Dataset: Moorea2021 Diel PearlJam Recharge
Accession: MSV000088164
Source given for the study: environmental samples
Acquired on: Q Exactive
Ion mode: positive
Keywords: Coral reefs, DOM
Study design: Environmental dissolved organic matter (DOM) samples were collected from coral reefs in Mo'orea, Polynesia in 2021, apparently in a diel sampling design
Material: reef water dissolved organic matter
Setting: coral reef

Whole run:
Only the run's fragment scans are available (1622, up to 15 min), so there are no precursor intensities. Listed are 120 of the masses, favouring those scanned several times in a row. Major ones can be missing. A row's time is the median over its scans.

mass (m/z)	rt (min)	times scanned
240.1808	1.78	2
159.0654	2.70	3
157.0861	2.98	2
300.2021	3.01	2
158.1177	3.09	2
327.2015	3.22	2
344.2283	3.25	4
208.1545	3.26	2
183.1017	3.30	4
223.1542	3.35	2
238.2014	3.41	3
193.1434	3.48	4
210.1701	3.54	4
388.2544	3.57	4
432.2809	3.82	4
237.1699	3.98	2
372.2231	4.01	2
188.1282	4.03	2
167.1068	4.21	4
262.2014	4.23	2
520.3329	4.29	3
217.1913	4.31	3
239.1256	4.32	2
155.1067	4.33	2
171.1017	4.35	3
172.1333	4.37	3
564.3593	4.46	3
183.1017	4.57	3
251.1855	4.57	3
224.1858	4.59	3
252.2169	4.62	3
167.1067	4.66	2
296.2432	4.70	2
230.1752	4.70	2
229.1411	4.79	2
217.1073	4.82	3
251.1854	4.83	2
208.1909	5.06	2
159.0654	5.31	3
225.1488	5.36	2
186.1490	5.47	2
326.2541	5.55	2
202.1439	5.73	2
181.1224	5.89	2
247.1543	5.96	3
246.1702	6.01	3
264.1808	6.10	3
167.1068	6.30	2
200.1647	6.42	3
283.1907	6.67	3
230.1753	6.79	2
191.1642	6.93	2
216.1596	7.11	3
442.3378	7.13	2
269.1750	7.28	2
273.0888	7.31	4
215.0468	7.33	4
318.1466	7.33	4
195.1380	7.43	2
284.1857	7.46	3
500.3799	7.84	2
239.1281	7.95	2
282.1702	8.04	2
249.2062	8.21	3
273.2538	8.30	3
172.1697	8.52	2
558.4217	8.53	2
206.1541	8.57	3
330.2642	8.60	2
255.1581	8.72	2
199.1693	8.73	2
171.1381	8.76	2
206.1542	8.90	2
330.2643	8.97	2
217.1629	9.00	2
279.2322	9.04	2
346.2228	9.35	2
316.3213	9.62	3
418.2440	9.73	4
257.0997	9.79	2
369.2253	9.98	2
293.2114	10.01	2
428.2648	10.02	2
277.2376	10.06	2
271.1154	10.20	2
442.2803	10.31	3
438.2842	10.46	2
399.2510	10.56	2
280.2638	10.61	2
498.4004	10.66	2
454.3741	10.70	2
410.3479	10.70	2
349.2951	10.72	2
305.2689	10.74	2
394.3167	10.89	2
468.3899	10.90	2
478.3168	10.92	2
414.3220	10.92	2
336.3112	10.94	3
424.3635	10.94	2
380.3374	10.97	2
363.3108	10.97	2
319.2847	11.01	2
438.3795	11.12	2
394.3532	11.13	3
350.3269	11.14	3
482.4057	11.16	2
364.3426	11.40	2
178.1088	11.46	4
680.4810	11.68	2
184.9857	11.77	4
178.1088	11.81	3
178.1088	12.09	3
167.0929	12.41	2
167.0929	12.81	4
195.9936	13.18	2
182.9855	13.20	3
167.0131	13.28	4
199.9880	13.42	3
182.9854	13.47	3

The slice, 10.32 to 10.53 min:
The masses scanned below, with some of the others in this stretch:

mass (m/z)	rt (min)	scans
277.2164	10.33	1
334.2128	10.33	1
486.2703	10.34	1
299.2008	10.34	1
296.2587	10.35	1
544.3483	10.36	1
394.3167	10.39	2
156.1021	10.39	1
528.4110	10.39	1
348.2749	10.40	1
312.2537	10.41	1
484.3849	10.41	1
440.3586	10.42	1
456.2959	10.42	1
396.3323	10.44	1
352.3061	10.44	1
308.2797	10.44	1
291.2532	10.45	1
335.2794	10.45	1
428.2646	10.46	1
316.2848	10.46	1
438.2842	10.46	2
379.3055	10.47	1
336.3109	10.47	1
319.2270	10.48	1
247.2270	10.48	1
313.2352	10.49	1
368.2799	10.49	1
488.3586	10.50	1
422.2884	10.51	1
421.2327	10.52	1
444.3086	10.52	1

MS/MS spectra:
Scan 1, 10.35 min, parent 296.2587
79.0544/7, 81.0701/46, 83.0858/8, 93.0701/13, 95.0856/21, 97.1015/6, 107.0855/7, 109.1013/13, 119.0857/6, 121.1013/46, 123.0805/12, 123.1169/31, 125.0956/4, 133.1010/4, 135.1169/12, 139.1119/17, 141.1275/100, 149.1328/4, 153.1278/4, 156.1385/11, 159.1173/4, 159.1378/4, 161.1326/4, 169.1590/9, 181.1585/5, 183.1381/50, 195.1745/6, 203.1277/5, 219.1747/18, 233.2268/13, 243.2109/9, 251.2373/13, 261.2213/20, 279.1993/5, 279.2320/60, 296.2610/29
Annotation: Ion formula C18H34NO2+; adduct and structure open. Estimated probability 1.00.
Assigned peaks: m/z 296.2610 C18H34NO2+ precursor; m/z 279.2320 C18H31O2+ loss of NH3; m/z 261.2213 C18H29O+ loss of H2O + NH3; m/z 251.2373 C17H31O+ loss of CH3NO; m/z 243.2109 C18H27+ loss of 2 H2O + NH3; m/z 233.2268 C17H29+ loss of CH5NO2; m/z 219.1747 C15H23O+; m/z 195.1745 C13H23O+; m/z 183.1381 C11H19O2+; m/z 181.1585 C12H21O+; m/z 169.1590 C11H21O+; m/z 161.1326 C12H17+; m/z 156.1385 C9H18NO+; m/z 153.1278 C10H17O+; m/z 149.1328 C11H17+; m/z 141.1275 C9H17O+; m/z 139.1119 C9H15O+; m/z 135.1169 C10H15+; m/z 123.1169 C9H15+; m/z 123.0805 C8H11O+; m/z 121.1013 C9H13+; m/z 119.0857 C9H11+; m/z 109.1013 C8H13+; m/z 107.0855 C8H11+; m/z 97.1015 C7H13+; m/z 95.0856 C7H11+; m/z 93.0701 C7H9+; m/z 83.0858 C6H11+; m/z 81.0701 C6H9+; m/z 79.0544 C6H7+

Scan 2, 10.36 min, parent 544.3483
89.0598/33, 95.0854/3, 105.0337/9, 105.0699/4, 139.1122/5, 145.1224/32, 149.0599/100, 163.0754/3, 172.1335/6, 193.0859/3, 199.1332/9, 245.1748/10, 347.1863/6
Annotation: C28H50NO9+; most likely C28H46O9 as [M+NH4]+. No structure assigned. Estimated probability 0.95.
Assigned peaks: m/z 245.1748 C13H25O4+; m/z 199.1332 C11H19O3+; m/z 172.1335 C9H18NO2+; m/z 149.0599 C9H9O2+; m/z 145.1224 C8H17O2+; m/z 139.1122 C9H15O+; m/z 105.0699 C8H9+; m/z 105.0337 C7H5O+; m/z 89.0598 C4H9O2+

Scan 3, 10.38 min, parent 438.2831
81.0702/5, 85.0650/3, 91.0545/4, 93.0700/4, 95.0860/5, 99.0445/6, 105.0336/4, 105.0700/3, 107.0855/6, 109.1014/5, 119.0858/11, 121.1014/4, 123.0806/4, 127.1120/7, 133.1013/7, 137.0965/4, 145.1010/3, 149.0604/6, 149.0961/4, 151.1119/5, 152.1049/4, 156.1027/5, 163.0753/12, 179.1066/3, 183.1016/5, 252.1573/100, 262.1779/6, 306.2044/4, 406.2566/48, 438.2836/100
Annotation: Ranked ion formulas (unconfirmed): C22H41NNaO6+, score 0.10. Losses from the precursor: CH4O to 406.2566. Low-mass fragments fit 133.1013 C10H13+, 127.1120 C8H15O+, 119.0858 C9H11+, 107.0855 C8H11+, 99.0445 C5H7O2+, 95.0860 C7H11+, 81.0702 C6H9+.

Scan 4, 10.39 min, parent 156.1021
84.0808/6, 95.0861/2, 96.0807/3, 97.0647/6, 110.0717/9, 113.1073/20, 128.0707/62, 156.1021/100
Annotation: Ion formula C8H14NO2+; adduct and structure open. Estimated probability 0.98.
Assigned peaks: m/z 156.1021 C8H14NO2+ precursor; m/z 128.0707 C6H10NO2+ loss of C2H4; m/z 97.0647 C6H9O+ loss of C2H5NO; m/z 96.0807 C6H10N+ loss of C2H4O2; m/z 95.0861 C7H11+ loss of CH3NO2; m/z 84.0808 C5H10N+ loss of C3H4O2

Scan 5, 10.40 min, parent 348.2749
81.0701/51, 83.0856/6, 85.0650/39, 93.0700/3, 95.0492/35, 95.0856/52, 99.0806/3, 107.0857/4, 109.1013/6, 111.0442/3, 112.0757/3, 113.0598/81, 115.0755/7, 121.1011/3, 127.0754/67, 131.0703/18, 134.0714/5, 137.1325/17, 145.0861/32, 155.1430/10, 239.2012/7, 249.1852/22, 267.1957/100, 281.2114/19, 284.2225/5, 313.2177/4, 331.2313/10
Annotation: C18H38NO5+; most likely C18H34O5 as [M+NH4]+. No structure assigned. Estimated probability 0.94.
Assigned peaks: m/z 284.2225 C16H30NO3+; m/z 281.2114 C17H29O3+; m/z 267.1957 C16H27O3+; m/z 249.1852 C16H25O2+; m/z 239.2012 C15H27O2+; m/z 155.1430 C10H19O+; m/z 145.0861 C7H13O3+; m/z 137.1325 C10H17+; m/z 131.0703 C6H11O3+; m/z 127.0754 C7H11O2+; m/z 115.0755 C6H11O2+; m/z 113.0598 C6H9O2+; m/z 109.1013 C8H13+; m/z 95.0856 C7H11+; m/z 95.0492 C6H7O+; m/z 85.0650 C5H9O+; m/z 83.0856 C6H11+; m/z 81.0701 C6H9+

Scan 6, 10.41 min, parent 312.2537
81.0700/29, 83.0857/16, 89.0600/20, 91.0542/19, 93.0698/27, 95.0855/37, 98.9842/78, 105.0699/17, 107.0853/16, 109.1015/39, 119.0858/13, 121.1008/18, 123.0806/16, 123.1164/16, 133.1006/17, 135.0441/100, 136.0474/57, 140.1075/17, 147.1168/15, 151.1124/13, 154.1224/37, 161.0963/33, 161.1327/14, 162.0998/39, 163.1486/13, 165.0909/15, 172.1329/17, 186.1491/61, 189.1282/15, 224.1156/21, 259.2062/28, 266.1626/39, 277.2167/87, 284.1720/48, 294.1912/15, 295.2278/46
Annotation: Ion formula C18H34NO3+; adduct and structure open. Estimated probability 0.98.
Assigned peaks: m/z 295.2278 C18H31O3+ loss of NH3; m/z 277.2167 C18H29O2+ loss of H2O + NH3; m/z 259.2062 C18H27O+ loss of 2 H2O + NH3; m/z 186.1491 C10H20NO2+; m/z 172.1329 C9H18NO2+; m/z 165.0909 C10H13O2+; m/z 163.1486 C12H19+; m/z 161.1327 C12H17+; m/z 161.0963 C11H13O+; m/z 154.1224 C9H16NO+; m/z 151.1124 C10H15O+; m/z 147.1168 C11H15+; m/z 135.0441 C8H7O2+; m/z 133.1006 C10H13+; m/z 123.1164 C9H15+; m/z 123.0806 C8H11O+; m/z 121.1008 C9H13+; m/z 119.0858 C9H11+; m/z 109.1015 C8H13+; m/z 107.0853 C8H11+; m/z 105.0699 C8H9+; m/z 95.0855 C7H11+; m/z 93.0698 C7H9+; m/z 91.0542 C7H7+; m/z 83.0857 C6H11+; m/z 81.0700 C6H9+

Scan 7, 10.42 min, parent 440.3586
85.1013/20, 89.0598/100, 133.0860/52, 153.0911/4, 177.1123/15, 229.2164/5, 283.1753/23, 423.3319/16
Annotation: C22H50NO7+; most likely C22H46O7 as [M+NH4]+. No structure assigned. Estimated probability 0.99. Likely class: Organooxygen compounds.
Assigned peaks: m/z 423.3319 C22H47O7+ loss of NH3; m/z 283.1753 C12H27O7+; m/z 229.2164 C14H29O2+; m/z 177.1123 C8H17O4+; m/z 133.0860 C6H13O3+; m/z 89.0598 C4H9O2+; m/z 85.1013 C6H13+
Ranked candidates for C22H46O7 [M+NH4]+: 45% CCCCCCCCCCOCCOCCOCCOCCOCCOCCO; 6% CC(C)CCCCCCCOCCOCCOCCOCCOCCOCCO; 49% something else

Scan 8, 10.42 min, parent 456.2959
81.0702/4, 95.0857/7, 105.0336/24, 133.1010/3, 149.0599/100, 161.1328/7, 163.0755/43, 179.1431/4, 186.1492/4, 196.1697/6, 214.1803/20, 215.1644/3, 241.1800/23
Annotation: Tentative composition C24H42NO7+. Estimated probability 0.84.
Assigned peaks: m/z 241.1800 C14H25O3+; m/z 214.1803 C12H24NO2+; m/z 196.1697 C12H22NO+; m/z 179.1431 C12H19O+; m/z 163.0755 C10H11O2+; m/z 161.1328 C12H17+; m/z 149.0599 C9H9O2+; m/z 105.0336 C7H5O+; m/z 95.0857 C7H11+; m/z 81.0702 C6H9+

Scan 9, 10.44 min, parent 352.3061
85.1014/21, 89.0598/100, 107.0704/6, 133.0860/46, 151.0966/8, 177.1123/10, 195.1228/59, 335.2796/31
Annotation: C18H42NO5+; most likely C18H38O5 as [M+NH4]+. No structure assigned. Estimated probability 0.99.
Assigned peaks: m/z 335.2796 C18H39O5+ loss of NH3; m/z 195.1228 C8H19O5+; m/z 151.0966 C6H15O4+; m/z 107.0704 C4H11O3+; m/z 85.1014 C6H13+
Ranked candidates for C18H38O5 [M+NH4]+: 37% 2-[2-[2-(2-decoxyethoxy)ethoxy]ethoxy]ethanol, CCCCCCCCCCOCCOCCOCCOCCO; 5% 2-[2-[2-[2-(8-methylnonoxy)ethoxy]ethoxy]ethoxy]ethanol, CC(C)CCCCCCCOCCOCCOCCOCCO; 58% something else

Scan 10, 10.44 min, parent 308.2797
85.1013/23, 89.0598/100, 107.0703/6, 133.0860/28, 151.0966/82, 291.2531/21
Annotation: Tentatively 2-[2-(2-decoxyethoxy)ethoxy]ethanol, CCCCCCCCCCOCCOCCOCCO or a related isomer (C16H34O4, [M+NH4]+). Estimated probability 0.56.
Assigned peaks: m/z 291.2531 C16H35O4+ loss of NH3; m/z 151.0966 C6H15O4+; m/z 107.0703 C4H11O3+; m/z 85.1013 C6H13+

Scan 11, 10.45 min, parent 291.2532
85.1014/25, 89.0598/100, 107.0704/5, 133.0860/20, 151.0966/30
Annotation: Appears at about the same time as scan 10, and the two masses fit one molecule, C16H34O4, as [M+NH4]+ there and [M+H]+ here. The ion is then C16H35O4+.
Assigned peaks: m/z 151.0966 C6H15O4+; m/z 107.0704 C4H11O3+; m/z 85.1014 C6H13+

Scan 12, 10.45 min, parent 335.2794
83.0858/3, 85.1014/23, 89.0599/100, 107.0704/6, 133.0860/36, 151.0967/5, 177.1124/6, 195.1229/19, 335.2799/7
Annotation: Elutes with scan 9, and the two masses fit one molecule, C18H38O5, as [M+NH4]+ there and [M+H]+ here. The ion is then C18H39O5+.
Assigned peaks: m/z 335.2799 C18H39O5+ precursor; m/z 195.1229 C8H19O5+; m/z 151.0967 C6H15O4+; m/z 107.0704 C4H11O3+; m/z 83.0858 C6H11+

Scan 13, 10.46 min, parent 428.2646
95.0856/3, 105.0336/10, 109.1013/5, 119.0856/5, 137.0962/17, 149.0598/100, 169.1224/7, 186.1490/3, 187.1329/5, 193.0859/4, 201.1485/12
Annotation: Ion formula C22H38NO7+; adduct and structure open. Estimated probability 0.98. Likely class: Benzene and substituted derivatives.
Assigned peaks: m/z 201.1485 C11H21O3+; m/z 187.1329 C10H19O3+; m/z 169.1224 C10H17O2+; m/z 149.0598 C9H9O2+; m/z 137.0962 C9H13O+; m/z 119.0856 C9H11+; m/z 109.1013 C8H13+; m/z 105.0336 C7H5O+

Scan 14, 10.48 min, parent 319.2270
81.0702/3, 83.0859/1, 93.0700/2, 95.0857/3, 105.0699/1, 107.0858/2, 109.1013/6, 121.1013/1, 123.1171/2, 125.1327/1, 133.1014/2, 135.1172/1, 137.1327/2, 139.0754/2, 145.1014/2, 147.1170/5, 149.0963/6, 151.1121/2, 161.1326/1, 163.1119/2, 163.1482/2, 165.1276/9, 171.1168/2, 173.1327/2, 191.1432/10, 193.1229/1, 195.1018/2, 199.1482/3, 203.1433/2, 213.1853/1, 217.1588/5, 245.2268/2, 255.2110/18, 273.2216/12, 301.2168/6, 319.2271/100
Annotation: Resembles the [M+H-H2O]+ spectrum of 7-hydroxy-1,4a-dimethyl-9-oxo-7-propan-2-yl-2,3,4,4b,5,6,10,10a-octahydrophenanthrene-1-carboxylic acid (CC(C)C1(O)C=C2C(=O)CC3C(C)(C(=O)O)CCCC3(C)C2CC1, m/z 317.2111); the precursor differs by +H2. (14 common, 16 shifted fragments) That gives C20H31O3+. Likely change: two more hydrogens (a reduced form). Treat the relationship as a lead only.
Assigned peaks: m/z 319.2271 C20H31O3+ precursor; m/z 301.2168 C20H29O2+ loss of H2O; m/z 273.2216 C19H29O+ loss of CH2O2; m/z 255.2110 C19H27+ loss of CH2O2 + H2O; m/z 245.2268 C18H29+ loss of C2H2O3; m/z 217.1588 C15H21O+; m/z 203.1433 C14H19O+; m/z 199.1482 C15H19+; m/z 191.1432 C13H19O+; m/z 173.1327 C13H17+; m/z 165.1276 C11H17O+; m/z 163.1482 C12H19+; m/z 163.1119 C11H15O+; m/z 161.1326 C12H17+; m/z 151.1121 C10H15O+; m/z 149.0963 C10H13O+; m/z 147.1170 C11H15+; m/z 145.1014 C11H13+; m/z 139.0754 C8H11O2+; m/z 137.1327 C10H17+; m/z 135.1172 C10H15+; m/z 133.1014 C10H13+; m/z 125.1327 C9H17+; m/z 123.1171 C9H15+; m/z 121.1013 C9H13+; m/z 109.1013 C8H13+; m/z 107.0858 C8H11+; m/z 95.0857 C7H11+; m/z 93.0700 C7H9+; m/z 83.0859 C6H11+; m/z 81.0702 C6H9+

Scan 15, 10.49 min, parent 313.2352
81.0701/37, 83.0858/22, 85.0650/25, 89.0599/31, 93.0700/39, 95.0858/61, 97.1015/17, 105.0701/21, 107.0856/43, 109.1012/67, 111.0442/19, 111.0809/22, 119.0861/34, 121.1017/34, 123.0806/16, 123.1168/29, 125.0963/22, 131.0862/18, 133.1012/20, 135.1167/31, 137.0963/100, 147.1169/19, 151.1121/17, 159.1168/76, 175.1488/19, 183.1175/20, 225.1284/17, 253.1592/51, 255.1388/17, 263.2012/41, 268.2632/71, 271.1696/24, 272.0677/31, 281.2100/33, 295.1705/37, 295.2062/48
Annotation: Comes out with scan 10, and together they fit one molecule, C16H34O4, as [M+NH4]+ there and [M+Na]+ here. So this ion is probably C16H34NaO4+.
Assigned peaks: m/z 281.2100 C15H30NaO3+ loss of CH4O; m/z 175.1488 C13H19+; m/z 151.1121 C10H15O+; m/z 147.1169 C11H15+; m/z 137.0963 C9H13O+; m/z 135.1167 C10H15+; m/z 133.1012 C10H13+; m/z 125.0963 C8H13O+; m/z 123.1168 C9H15+; m/z 123.0806 C8H11O+; m/z 121.1017 C9H13+; m/z 119.0861 C9H11+; m/z 111.0809 C7H11O+; m/z 109.1012 C8H13+; m/z 107.0856 C8H11+; m/z 105.0701 C8H9+; m/z 97.1015 C7H13+; m/z 95.0858 C7H11+; m/z 93.0700 C7H9+; m/z 85.0650 C5H9O+; m/z 83.0858 C6H11+; m/z 81.0701 C6H9+

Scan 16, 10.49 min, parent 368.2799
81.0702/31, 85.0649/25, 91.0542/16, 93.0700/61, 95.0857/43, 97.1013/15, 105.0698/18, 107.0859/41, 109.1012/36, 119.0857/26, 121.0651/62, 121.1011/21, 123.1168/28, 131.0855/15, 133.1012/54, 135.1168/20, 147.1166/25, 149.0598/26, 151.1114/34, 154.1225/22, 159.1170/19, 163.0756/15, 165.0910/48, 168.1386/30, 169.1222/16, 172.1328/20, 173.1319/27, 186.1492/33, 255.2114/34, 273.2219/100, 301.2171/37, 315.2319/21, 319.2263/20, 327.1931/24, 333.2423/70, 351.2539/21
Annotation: Ion formula C21H38NO4+; adduct and structure open. Estimated probability 1.00.
Assigned peaks: m/z 351.2539 C21H35O4+ loss of NH3; m/z 333.2423 C21H33O3+ loss of H2O + NH3; m/z 319.2263 C20H31O3+; m/z 315.2319 C21H31O2+ loss of 2 H2O + NH3; m/z 301.2171 C20H29O2+; m/z 273.2219 C19H29O+; m/z 255.2114 C19H27+; m/z 186.1492 C10H20NO2+; m/z 173.1319 C13H17+; m/z 172.1328 C9H18NO2+; m/z 169.1222 C10H17O2+; m/z 168.1386 C10H18NO+; m/z 165.0910 C10H13O2+; m/z 163.0756 C10H11O2+; m/z 159.1170 C12H15+; m/z 154.1225 C9H16NO+; m/z 151.1114 C10H15O+; m/z 149.0598 C9H9O2+; m/z 147.1166 C11H15+; m/z 135.1168 C10H15+; m/z 133.1012 C10H13+; m/z 131.0855 C10H11+; m/z 123.1168 C9H15+; m/z 121.1011 C9H13+; m/z 121.0651 C8H9O+; m/z 119.0857 C9H11+; m/z 109.1012 C8H13+; m/z 107.0859 C8H11+; m/z 105.0698 C8H9+; m/z 97.1013 C7H13+; m/z 95.0857 C7H11+; m/z 93.0700 C7H9+; m/z 91.0542 C7H7+; m/z 85.0649 C5H9O+; m/z 81.0702 C6H9+

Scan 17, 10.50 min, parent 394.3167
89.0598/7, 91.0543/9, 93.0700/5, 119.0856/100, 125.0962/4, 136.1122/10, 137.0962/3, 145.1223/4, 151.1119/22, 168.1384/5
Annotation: Ion C20H44NO6+; neutral C20H40O6, RDBE 1; structure open.
Assigned peaks: m/z 168.1384 C10H18NO+; m/z 151.1119 C10H15O+; m/z 145.1223 C8H17O2+; m/z 125.0962 C8H13O+; m/z 119.0856 C9H11+; m/z 93.0700 C7H9+; m/z 91.0543 C7H7+; m/z 89.0598 C4H9O2+

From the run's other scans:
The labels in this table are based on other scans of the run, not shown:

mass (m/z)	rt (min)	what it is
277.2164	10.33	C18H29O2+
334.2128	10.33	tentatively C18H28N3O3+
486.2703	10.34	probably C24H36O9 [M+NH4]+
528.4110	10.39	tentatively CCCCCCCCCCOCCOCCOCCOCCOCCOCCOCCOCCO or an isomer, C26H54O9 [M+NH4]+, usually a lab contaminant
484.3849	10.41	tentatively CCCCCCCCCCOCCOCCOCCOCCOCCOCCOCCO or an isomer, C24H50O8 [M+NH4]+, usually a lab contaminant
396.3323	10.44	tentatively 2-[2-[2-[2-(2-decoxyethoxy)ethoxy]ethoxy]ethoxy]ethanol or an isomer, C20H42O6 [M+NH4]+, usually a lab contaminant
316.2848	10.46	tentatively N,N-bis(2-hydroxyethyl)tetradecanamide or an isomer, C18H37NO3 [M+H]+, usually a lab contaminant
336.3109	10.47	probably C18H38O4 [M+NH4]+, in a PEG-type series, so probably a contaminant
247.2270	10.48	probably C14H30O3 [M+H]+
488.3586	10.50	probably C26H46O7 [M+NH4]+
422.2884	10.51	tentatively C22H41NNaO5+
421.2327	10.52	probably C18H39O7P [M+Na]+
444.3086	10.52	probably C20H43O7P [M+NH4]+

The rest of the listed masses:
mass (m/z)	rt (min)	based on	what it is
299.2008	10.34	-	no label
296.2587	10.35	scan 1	C18H34NO2+
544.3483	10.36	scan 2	probably C28H46O9 [M+NH4]+
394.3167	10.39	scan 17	C20H44NO6+
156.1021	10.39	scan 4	C8H14NO2+
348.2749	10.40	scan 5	probably C18H34O5 [M+NH4]+
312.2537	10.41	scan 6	C18H34NO3+
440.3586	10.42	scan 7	probably C22H46O7 [M+NH4]+, in a PEG-type series, so probably a contaminant
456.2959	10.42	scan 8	tentatively C24H42NO7+
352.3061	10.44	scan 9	probably C18H38O5 [M+NH4]+, in a PEG-type series, so probably a contaminant
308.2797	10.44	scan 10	tentatively 2-[2-(2-decoxyethoxy)ethoxy]ethanol or an isomer, C16H34O4 [M+NH4]+, usually a lab contaminant
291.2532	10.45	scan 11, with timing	probably [M+H]+ of the molecule that gives 308.2797 (tentatively 2-[2-(2-decoxyethoxy)ethoxy]ethanol or an isomer), usually a lab contaminant
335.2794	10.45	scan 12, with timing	probably [M+H]+ of the molecule that gives 352.3061 (C18H38O5), in a PEG-type series, so probably a contaminant
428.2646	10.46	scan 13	C22H38NO7+
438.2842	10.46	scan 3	no label
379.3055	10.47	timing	probably [M+H]+ of the molecule that gives 396.3323 (C20H42O6), usually a lab contaminant
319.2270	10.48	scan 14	C20H31O3+
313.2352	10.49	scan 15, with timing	probably [M+Na]+ of the molecule that gives 308.2797 (tentatively 2-[2-(2-decoxyethoxy)ethoxy]ethanol or an isomer), usually a lab contaminant
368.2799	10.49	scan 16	C21H38NO4+

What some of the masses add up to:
- At 10.44 min, 2 masses probably come from one molecule, tentatively 2-[2-[2-[2-(2-decoxyethoxy)ethoxy]ethoxy]ethoxy]ethanol or an isomer (C20H42O6), usually a lab contaminant: 396.3323 [M+NH4]+ and 379.3055 [M+H]+.
- At 10.44 min, 2 masses probably come from one molecule, C18H38O5, in a PEG-type series, so probably a contaminant: 352.3061 [M+NH4]+ and 335.2794 [M+H]+.
- At 10.44 min, 3 masses probably come from one molecule, tentatively 2-[2-(2-decoxyethoxy)ethoxy]ethanol or an isomer (C16H34O4), usually a lab contaminant: 308.2797 [M+NH4]+, 291.2532 [M+H]+ and 313.2352 [M+Na]+.